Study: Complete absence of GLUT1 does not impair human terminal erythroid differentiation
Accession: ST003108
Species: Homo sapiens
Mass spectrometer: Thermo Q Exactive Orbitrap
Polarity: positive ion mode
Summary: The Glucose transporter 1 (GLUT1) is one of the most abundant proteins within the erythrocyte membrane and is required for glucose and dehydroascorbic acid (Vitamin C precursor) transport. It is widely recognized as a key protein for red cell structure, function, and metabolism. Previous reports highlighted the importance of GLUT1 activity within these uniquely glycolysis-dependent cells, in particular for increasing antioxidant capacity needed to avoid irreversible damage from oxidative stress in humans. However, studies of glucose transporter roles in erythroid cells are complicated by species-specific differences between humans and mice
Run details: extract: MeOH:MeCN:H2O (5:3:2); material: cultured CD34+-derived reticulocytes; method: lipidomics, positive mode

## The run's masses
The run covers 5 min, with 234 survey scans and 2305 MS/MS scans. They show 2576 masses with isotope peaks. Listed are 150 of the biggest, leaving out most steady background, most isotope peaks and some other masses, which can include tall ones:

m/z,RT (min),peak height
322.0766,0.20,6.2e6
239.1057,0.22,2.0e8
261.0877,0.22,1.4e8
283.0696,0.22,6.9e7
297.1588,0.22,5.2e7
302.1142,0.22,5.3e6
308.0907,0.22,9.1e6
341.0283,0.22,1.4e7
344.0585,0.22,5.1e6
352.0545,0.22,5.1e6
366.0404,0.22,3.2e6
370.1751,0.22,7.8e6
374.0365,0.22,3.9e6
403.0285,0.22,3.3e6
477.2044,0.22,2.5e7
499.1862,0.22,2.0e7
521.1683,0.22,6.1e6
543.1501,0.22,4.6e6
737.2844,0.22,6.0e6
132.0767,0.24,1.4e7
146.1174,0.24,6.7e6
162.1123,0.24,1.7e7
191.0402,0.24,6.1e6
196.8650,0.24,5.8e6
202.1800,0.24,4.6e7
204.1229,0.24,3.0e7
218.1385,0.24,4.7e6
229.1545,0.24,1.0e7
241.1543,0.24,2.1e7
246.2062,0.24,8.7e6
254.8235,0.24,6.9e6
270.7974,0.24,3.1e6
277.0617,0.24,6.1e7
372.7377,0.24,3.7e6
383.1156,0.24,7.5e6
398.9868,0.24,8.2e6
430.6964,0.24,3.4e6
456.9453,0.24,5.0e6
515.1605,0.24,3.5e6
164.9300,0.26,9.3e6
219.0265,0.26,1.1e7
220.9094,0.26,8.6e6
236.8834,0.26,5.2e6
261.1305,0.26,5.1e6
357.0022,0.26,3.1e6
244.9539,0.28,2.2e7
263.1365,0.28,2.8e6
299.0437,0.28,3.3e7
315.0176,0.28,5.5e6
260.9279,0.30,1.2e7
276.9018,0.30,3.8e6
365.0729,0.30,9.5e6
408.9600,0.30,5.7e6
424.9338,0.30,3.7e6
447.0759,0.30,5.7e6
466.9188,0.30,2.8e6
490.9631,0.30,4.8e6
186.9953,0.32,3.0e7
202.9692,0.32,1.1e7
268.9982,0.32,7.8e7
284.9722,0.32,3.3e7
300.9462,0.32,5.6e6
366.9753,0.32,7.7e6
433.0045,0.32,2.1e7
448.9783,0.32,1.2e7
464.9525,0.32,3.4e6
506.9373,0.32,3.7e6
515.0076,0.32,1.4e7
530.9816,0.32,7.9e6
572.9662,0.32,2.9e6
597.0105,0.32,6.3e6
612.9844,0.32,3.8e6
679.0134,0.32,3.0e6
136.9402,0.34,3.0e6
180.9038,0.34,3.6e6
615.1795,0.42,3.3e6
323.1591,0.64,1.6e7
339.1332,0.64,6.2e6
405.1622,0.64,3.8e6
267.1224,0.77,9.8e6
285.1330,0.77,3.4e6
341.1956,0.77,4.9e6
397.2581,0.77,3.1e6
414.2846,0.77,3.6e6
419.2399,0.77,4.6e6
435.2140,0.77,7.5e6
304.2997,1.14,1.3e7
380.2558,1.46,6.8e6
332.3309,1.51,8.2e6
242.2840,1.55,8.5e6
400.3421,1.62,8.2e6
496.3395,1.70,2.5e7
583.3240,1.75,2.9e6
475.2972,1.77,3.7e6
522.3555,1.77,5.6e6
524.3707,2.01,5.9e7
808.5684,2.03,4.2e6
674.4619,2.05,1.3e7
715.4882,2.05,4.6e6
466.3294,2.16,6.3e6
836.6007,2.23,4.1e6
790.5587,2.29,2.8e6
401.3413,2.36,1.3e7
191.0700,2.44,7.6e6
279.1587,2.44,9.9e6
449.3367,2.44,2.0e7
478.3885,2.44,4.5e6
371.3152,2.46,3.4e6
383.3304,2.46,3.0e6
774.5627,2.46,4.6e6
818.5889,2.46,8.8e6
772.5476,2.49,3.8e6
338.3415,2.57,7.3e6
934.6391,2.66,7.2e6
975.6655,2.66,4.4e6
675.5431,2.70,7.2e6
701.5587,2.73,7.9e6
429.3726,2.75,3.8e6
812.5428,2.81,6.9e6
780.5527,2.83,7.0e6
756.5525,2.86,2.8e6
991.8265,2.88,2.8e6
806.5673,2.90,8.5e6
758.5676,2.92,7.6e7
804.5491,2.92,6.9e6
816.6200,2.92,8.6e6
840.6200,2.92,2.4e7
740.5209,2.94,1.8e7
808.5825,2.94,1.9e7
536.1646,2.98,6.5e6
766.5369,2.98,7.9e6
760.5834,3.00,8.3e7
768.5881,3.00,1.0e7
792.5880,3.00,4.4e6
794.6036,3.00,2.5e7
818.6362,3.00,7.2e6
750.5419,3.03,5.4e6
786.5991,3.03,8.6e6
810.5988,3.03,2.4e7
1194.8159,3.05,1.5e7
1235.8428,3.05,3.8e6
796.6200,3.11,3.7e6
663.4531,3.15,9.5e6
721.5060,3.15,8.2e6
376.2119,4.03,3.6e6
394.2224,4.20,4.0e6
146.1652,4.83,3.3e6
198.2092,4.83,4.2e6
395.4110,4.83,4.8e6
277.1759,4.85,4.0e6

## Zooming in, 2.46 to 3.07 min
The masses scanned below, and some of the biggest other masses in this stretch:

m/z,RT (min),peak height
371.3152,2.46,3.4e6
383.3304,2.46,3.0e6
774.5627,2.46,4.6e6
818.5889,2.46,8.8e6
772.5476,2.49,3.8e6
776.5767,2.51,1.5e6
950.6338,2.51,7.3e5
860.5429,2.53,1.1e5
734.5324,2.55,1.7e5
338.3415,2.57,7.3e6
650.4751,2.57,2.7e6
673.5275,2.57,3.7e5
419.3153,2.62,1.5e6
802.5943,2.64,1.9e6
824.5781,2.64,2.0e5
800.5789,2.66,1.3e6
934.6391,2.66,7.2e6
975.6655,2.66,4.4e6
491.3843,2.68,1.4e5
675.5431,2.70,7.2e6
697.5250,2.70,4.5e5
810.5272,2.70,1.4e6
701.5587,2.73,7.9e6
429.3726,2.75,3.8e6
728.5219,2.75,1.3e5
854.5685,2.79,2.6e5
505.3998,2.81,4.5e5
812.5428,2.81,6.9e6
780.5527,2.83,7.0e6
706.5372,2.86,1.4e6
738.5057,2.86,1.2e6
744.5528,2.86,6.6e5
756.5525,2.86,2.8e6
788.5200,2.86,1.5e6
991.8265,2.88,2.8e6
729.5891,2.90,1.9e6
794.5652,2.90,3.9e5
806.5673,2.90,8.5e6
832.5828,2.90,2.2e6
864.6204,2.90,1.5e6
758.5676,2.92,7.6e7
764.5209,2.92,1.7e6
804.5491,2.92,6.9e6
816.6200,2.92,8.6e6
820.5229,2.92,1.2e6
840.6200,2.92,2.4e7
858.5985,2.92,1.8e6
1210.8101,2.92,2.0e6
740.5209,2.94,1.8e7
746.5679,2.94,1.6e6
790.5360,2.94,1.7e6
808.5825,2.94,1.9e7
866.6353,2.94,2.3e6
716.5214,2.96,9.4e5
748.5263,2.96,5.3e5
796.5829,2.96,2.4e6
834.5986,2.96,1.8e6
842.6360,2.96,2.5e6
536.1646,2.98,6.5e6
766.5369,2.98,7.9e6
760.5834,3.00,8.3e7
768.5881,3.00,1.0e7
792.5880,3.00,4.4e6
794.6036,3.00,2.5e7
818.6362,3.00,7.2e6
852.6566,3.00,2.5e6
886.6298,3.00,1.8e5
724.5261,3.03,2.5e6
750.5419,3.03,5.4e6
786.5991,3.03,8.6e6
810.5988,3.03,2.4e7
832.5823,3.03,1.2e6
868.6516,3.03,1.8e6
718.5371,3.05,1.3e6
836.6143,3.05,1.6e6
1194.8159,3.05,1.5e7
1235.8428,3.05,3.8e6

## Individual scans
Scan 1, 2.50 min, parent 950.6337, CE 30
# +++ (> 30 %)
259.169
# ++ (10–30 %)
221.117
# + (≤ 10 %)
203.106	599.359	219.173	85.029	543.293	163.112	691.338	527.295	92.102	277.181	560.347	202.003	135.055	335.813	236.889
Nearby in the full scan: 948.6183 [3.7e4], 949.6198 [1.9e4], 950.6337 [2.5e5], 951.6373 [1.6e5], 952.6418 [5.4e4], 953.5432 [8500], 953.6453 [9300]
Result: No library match. No confident formula.

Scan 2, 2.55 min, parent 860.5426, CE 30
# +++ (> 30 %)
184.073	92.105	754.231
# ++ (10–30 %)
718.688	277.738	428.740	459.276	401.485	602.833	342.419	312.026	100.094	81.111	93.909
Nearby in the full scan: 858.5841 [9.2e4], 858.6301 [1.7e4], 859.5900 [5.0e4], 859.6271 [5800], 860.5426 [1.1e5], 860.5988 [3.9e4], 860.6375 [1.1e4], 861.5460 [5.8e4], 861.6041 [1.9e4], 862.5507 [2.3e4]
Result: Tentative composition C48H79NO10P+. Some main peaks are unassigned, so the spectrum may be mixed.

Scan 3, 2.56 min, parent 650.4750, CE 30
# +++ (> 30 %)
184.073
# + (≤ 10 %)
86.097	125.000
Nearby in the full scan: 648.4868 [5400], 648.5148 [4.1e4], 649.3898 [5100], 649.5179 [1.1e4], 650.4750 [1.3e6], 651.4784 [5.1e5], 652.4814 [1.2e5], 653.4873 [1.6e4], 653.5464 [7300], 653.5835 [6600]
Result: Composition C34H69NO8P+; not identified further. (p = 1.00).
Annotated peaks:
184.073 C5H15NO4P+
86.097 C5H12N+

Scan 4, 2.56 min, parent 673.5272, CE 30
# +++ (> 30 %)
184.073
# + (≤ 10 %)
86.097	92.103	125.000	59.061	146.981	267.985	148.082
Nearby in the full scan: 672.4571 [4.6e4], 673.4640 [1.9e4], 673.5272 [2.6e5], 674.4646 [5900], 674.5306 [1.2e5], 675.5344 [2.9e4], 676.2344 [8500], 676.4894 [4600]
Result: Ion C37H74N2O6P+, likely [M+H]+ of C37H73N2O6P; structure open. (p = 0.99).
Annotated peaks:
184.073 C5H15NO4P+
86.097 C5H12N+

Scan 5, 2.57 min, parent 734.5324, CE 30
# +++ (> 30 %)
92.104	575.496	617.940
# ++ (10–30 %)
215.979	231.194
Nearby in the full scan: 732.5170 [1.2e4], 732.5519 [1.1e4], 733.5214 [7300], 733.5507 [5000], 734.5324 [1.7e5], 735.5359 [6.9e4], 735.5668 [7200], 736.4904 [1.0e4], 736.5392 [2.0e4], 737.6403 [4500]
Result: Tentative composition C39H77NO9P+. Some main peaks are unassigned, so the spectrum may be mixed.

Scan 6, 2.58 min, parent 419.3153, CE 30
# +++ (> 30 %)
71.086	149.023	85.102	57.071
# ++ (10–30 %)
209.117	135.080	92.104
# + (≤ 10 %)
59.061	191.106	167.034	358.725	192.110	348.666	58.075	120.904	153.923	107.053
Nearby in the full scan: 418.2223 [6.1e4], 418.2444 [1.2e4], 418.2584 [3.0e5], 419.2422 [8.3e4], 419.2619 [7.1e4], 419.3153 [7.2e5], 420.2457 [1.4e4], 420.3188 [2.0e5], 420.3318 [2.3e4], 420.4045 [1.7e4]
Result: Best formula C26H42O4 as [M+H]+; not identified further.
Annotated peaks:
209.117 C12H17O3+
149.023 C8H5O3+
135.080 C9H11O+
85.102 C6H13+
71.086 C5H11+
57.071 C4H9+

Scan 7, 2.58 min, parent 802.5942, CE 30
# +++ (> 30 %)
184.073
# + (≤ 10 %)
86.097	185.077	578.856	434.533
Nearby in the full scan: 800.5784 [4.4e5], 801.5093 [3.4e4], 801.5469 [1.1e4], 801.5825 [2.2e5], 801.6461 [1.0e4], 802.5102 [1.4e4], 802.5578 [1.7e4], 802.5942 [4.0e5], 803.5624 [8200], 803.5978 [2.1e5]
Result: [M+H]+ of PC 36:2;O, C44H84NO9P. (p = 0.91).
Annotated peaks:
184.073 C5H15NO4P+
86.097 C5H12N+

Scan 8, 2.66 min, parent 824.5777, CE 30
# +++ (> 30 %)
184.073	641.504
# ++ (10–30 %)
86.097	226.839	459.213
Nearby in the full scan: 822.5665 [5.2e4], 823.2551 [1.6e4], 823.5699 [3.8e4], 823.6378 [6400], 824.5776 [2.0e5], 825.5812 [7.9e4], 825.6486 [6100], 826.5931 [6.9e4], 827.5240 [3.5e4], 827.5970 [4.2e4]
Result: Elutes with scan 7, and together they fit one molecule, C44H84NO9P, as [M+H]+ there and [M+Na]+ here. So this ion is probably C44H84NNaO9P+.
Annotated peaks:
641.504 C39H71NaO3P+
459.213 C20H37NaO8P+
86.097 C5H12N+

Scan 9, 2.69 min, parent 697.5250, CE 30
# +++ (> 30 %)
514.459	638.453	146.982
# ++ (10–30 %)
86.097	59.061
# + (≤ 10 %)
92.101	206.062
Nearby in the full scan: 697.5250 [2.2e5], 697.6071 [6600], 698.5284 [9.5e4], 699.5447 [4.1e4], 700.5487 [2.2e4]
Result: [M+Na]+ of SM 32:1;O2, C37H75N2O6P. (p = 0.96).
Annotated peaks:
638.453 C34H66NNaO6P+ (C3H9N lost)
514.459 C32H61NNaO2+
146.982 C2H5NaO4P+
86.097 C5H12N+
59.061 C2H7N2+

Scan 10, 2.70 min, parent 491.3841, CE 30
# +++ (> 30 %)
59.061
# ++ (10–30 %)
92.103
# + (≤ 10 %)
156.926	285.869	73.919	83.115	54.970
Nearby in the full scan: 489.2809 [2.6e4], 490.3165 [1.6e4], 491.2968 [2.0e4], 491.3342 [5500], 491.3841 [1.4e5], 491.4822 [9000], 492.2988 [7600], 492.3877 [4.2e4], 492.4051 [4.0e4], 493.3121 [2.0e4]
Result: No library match. Ranked ion formulas (unconfirmed): C29H51N2O4+ 0.19.

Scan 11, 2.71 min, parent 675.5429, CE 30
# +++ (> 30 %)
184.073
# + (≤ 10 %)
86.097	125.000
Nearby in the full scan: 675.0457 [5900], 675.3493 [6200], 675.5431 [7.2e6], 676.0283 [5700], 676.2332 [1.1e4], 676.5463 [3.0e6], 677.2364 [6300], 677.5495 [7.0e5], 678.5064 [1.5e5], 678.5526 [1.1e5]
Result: Comes out with scan 9, and together they fit one molecule, C37H75N2O6P, as [M+Na]+ there and [M+H]+ here. Fragments are those of a sphingomyelin. Mass fits SM 32:1;O2, C37H75N2O6P, as [M+H]+.
Annotated peaks:
184.073 C5H15NO4P+
86.097 C5H12N+

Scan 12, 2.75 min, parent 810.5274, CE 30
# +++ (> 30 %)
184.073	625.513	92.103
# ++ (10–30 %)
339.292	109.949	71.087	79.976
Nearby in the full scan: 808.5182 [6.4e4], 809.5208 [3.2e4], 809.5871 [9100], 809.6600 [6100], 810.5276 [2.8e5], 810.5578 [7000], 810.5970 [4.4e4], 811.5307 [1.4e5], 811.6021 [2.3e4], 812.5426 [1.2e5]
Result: Composition C44H77NO10P+; not identified further. (p = 0.99).
Annotated peaks:
339.292 C21H39O3+
71.087 C5H11+

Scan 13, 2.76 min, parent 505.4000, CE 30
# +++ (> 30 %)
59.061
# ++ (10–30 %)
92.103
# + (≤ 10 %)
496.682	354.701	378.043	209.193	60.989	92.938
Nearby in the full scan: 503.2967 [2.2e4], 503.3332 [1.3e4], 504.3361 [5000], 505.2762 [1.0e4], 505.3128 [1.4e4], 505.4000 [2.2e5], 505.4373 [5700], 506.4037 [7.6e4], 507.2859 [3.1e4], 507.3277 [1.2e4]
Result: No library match. Ranked ion formulas (unconfirmed): C30H53N2O4+ 0.23.

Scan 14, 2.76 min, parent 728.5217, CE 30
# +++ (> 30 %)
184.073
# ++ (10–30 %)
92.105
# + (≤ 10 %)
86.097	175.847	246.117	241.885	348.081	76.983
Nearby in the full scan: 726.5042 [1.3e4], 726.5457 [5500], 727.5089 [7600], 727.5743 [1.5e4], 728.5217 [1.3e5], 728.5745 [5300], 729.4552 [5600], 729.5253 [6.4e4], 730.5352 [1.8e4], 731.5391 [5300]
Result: phosphatidylcholine; PC 32:3; C40H74NO8P; [M+H]+.
Annotated peaks:
184.073 C5H15NO4P+
86.097 C5H12N+

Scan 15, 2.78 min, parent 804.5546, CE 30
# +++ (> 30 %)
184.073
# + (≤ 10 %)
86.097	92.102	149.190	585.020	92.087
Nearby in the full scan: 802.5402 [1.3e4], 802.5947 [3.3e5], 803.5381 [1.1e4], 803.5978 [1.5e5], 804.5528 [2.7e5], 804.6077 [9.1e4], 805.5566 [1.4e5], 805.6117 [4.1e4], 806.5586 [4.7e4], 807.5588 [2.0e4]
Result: phosphatidylcholine; PC 38:7; C46H78NO8P; [M+H]+. Sum composition; the individual chains are not resolved.
Annotated peaks:
184.073 C5H15NO4P+
86.097 C5H12N+

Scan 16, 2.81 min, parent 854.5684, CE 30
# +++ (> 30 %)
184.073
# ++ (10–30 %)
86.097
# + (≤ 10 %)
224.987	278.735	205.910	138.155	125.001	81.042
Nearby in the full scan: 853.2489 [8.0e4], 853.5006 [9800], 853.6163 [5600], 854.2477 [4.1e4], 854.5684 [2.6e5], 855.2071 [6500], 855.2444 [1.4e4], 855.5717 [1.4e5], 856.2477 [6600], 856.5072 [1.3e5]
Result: Level 3: PC 42:10 | C50H80NO8P | [M+H]+.
Annotated peaks:
184.073 C5H15NO4P+
125.001 C2H6O4P+
86.097 C5H12N+

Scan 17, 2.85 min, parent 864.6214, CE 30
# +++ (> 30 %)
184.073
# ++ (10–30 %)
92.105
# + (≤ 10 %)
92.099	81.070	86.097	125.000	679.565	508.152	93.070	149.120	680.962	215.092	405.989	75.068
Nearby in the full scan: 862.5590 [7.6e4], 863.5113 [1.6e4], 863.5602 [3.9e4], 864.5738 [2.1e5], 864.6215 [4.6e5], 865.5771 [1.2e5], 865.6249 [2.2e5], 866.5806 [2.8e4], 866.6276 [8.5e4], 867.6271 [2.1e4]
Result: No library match. No confident formula.

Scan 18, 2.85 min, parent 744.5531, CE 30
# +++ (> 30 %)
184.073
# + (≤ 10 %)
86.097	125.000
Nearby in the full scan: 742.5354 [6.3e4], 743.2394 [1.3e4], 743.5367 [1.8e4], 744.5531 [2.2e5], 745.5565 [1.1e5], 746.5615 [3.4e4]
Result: Composition C41H79NO8P+; not identified further. (p = 1.00). Likely class: Glycerophospholipids.
Annotated peaks:
184.073 C5H15NO4P+
86.097 C5H12N+

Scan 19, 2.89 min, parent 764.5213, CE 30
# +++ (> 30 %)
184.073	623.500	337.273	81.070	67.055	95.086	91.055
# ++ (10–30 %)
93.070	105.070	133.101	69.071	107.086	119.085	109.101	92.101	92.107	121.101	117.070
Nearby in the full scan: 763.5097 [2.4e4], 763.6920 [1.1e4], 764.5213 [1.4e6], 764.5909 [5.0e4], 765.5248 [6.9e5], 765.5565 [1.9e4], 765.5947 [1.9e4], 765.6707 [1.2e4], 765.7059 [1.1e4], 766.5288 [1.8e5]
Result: Composition C43H75NO8P+; not identified further. (p = 1.00). Likely class: Glycerophospholipids.
Annotated peaks:
337.273 C21H37O3+
184.073 C5H15NO4P+
133.101 C10H13+
121.101 C9H13+
119.085 C9H11+
117.070 C9H9+
109.101 C8H13+
107.086 C8H11+
105.070 C8H9+
95.086 C7H11+
93.070 C7H9+
91.055 C7H7+
81.070 C6H9+
69.071 C5H9+
67.055 C5H7+

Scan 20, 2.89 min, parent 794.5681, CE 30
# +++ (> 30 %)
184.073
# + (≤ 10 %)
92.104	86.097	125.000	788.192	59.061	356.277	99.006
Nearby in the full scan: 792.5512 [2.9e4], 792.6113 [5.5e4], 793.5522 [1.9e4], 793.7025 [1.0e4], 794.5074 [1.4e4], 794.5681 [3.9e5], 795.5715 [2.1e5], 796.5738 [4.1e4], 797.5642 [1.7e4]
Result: Composition C45H81NO8P+; not identified further. (p = 1.00).
Annotated peaks:
184.073 C5H15NO4P+
125.000 C2H6O4P+
86.097 C5H12N+

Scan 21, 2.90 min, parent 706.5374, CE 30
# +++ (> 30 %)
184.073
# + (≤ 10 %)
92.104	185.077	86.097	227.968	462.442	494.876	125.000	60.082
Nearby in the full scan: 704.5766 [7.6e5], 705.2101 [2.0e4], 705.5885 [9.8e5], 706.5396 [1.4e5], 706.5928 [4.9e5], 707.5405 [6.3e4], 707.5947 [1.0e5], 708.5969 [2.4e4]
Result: Ion C38H77NO8P+, likely [M+H]+ of C38H76NO8P; structure open. (p = 0.96).
Annotated peaks:
184.073 C5H15NO4P+
86.097 C5H12N+

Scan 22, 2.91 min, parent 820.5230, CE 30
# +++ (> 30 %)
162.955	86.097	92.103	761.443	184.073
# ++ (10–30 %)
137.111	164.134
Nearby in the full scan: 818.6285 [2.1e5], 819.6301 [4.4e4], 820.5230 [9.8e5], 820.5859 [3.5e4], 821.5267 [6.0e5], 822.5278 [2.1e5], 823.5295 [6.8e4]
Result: Composition C42H81KNNaO8P+; not identified further. Another ion of the same compound would help confirm this. (p = 0.93).
Annotated peaks:
86.097 C5H12N+

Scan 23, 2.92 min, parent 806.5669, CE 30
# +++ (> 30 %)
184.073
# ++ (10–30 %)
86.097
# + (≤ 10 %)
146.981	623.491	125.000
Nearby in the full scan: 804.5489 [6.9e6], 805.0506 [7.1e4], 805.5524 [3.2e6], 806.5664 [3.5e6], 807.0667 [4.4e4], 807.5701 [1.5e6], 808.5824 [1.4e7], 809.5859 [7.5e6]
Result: [M+H]+ of PC 38:6, C46H80NO8P. (p = 0.97).
Annotated peaks:
184.073 C5H15NO4P+
86.097 C5H12N+

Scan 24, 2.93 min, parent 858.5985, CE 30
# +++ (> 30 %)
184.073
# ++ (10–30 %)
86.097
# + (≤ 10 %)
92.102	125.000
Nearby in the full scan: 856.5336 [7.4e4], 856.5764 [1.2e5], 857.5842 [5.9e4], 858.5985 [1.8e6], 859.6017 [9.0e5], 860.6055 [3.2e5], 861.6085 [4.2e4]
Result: [M+H]+ of PC 42:8, C50H84NO8P (rule-based lipid annotation). Sum composition; the individual chains are not resolved.
Annotated peaks:
184.073 C5H15NO4P+
86.097 C5H12N+

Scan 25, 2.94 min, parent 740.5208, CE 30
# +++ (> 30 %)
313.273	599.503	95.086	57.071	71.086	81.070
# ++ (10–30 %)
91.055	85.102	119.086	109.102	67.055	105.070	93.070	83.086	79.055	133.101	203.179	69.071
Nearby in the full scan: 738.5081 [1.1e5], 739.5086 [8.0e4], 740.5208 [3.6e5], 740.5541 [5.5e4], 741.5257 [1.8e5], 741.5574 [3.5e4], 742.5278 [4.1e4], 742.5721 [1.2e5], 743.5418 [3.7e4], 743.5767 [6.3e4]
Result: Composition C41H75NO8P+; not identified further. (p = 1.00). Likely class: Glycerophospholipids.
Annotated peaks:
599.503 C39H67O4+
313.273 C19H37O3+
203.179 C15H23+
133.101 C10H13+
119.086 C9H11+
109.102 C8H13+
105.070 C8H9+
95.086 C7H11+
93.070 C7H9+
91.055 C7H7+
85.102 C6H13+
83.086 C6H11+
81.070 C6H9+
79.055 C6H7+
71.086 C5H11+
69.071 C5H9+
67.055 C5H7+
57.071 C4H9+

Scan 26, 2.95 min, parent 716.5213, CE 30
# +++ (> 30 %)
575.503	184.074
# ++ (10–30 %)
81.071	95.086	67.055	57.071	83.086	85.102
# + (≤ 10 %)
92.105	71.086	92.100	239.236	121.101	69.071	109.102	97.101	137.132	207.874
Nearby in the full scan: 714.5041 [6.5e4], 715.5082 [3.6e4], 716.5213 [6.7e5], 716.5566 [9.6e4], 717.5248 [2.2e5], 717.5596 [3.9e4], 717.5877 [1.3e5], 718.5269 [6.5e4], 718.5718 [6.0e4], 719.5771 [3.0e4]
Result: Composition C39H75NO8P+; not identified further. (p = 1.00). Likely class: Glycerophospholipids.
Annotated peaks:
575.503 C37H67O4+
184.074 C5H15NO4P+
137.132 C10H17+
121.101 C9H13+
109.102 C8H13+
97.101 C7H13+
95.086 C7H11+
85.102 C6H13+
83.086 C6H11+
81.071 C6H9+
71.086 C5H11+
69.071 C5H9+
67.055 C5H7+
57.071 C4H9+

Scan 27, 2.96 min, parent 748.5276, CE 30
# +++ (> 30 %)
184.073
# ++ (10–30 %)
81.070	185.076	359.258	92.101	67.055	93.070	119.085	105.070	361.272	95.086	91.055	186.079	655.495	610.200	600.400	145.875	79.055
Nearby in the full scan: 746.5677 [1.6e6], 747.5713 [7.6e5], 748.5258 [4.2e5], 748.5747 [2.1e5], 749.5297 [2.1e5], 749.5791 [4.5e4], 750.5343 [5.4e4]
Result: Composition C43H75NO7P+; not identified further. (p = 1.00).
Annotated peaks:
359.258 C23H35O3+
184.073 C5H15NO4P+
119.085 C9H11+
105.070 C8H9+
95.086 C7H11+
93.070 C7H9+
91.055 C7H7+
81.070 C6H9+
79.055 C6H7+
67.055 C5H7+

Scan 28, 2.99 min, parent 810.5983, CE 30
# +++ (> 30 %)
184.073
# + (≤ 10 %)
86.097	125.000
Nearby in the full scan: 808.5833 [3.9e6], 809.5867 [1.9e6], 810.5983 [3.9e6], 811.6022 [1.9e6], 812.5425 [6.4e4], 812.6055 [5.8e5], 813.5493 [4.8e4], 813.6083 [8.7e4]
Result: PC 38:4, C46H84NO8P, [M+H]+; phosphatidylcholine by its class-specific fragments.
Annotated peaks:
184.073 C5H15NO4P+
86.097 C5H12N+

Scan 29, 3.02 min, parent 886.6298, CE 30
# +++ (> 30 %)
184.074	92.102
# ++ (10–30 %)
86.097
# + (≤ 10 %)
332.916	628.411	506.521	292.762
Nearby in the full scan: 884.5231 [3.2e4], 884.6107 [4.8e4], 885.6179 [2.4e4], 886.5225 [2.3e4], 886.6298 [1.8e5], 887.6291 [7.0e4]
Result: Lipid: PC 44:8 (C52H88NO8P, [M+H]+).
Annotated peaks:
184.074 C5H15NO4P+
86.097 C5H12N+

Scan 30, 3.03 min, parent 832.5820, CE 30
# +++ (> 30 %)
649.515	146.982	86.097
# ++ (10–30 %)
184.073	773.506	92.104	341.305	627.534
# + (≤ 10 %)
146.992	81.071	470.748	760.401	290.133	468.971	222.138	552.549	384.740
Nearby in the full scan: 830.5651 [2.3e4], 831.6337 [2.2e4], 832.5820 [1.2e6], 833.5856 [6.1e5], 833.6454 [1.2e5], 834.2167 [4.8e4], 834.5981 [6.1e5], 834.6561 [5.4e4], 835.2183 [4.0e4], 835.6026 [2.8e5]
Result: Comes out with scan 28, and together they fit one molecule, C46H84NO8P, as [M+H]+ there and [M+Na]+ here. The ion is then C46H84NNaO8P+.
Annotated peaks:
341.305 C21H41O3+
146.982 C2H5NaO4P+
86.097 C5H12N+
81.071 C6H9+

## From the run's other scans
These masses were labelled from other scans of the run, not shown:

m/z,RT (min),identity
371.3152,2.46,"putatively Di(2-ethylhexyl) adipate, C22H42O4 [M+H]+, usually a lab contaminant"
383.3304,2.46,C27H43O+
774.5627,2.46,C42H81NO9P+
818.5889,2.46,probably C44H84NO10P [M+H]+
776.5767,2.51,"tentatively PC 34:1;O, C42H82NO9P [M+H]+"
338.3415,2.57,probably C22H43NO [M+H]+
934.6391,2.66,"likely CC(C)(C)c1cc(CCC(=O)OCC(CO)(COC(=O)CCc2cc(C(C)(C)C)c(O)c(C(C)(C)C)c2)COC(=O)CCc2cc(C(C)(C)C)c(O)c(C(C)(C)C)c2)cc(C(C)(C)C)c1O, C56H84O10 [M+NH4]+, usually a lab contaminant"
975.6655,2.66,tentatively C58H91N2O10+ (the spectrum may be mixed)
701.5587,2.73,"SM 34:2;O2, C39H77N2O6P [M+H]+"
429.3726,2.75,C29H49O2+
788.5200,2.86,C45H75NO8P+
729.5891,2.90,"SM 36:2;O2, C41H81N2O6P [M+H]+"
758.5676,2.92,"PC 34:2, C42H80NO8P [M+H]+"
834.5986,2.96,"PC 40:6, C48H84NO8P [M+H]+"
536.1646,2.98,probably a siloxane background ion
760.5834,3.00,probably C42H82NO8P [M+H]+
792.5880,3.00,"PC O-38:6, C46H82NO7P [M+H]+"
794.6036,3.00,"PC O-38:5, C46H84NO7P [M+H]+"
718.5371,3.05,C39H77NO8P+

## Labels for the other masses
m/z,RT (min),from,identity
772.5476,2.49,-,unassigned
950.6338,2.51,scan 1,unassigned
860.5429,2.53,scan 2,tentatively C48H79NO10P+ (the spectrum may be mixed)
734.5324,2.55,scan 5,tentatively C39H77NO9P+ (the spectrum may be mixed)
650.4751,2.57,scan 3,C34H69NO8P+
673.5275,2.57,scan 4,probably C37H73N2O6P [M+H]+
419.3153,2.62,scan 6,probably C26H42O4 [M+H]+
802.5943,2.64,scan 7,"PC 36:2;O, C44H84NO9P [M+H]+"
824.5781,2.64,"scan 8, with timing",probably [M+Na]+ of the molecule that gives 802.5943 (PC 36:2;O)
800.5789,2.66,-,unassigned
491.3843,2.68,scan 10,unassigned
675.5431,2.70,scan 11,"SM 32:1;O2, C37H75N2O6P [M+H]+"
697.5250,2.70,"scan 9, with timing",probably [M+Na]+ of the molecule that gives 675.5431 (SM 32:1;O2)
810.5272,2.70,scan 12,C44H77NO10P+
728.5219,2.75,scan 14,"PC 32:3, C40H74NO8P [M+H]+"
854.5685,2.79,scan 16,"PC 42:10, C50H80NO8P [M+H]+"
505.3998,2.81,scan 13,unassigned
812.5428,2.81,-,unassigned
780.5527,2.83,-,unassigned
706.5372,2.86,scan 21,probably C38H76NO8P [M+H]+
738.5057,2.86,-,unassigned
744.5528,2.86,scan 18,C41H79NO8P+
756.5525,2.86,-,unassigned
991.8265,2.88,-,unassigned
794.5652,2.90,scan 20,C45H81NO8P+
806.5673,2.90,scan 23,"PC 38:6, C46H80NO8P [M+H]+"
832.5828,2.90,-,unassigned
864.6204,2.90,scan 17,unassigned
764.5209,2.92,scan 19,C43H75NO8P+
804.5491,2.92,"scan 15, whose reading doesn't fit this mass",unassigned
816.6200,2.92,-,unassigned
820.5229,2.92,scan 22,probably C42H81KNNaO8P+
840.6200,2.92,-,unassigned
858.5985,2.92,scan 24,"PC 42:8, C50H84NO8P [M+H]+"
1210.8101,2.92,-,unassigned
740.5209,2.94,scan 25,C41H75NO8P+
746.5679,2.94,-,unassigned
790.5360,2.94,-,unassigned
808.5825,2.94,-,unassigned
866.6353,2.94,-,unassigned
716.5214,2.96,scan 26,C39H75NO8P+
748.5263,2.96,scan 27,C43H75NO7P+
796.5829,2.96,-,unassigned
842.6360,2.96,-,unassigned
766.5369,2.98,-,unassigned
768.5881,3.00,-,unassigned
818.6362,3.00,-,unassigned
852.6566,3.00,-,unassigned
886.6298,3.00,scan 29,"PC 44:8, C52H88NO8P [M+H]+"
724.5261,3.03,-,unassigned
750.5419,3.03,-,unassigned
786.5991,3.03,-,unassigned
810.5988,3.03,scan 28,"PC 38:4, C46H84NO8P [M+H]+"
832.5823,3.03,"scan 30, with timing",probably [M+Na]+ of the molecule that gives 810.5988 (PC 38:4)
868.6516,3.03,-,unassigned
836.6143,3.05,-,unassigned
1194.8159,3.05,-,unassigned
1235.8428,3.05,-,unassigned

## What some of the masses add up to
- At 2.64 min, 2 masses probably come from one molecule, PC 36:2;O (C44H84NO9P): 802.5943 [M+H]+ and 824.5781 [M+Na]+.
- At 2.70 min, 2 masses probably come from one molecule, SM 32:1;O2 (C37H75N2O6P): 675.5431 [M+H]+ and 697.5250 [M+Na]+.
- At 3.03 min, 2 masses probably come from one molecule, PC 38:4 (C46H84NO8P): 810.5988 [M+H]+ and 832.5823 [M+Na]+.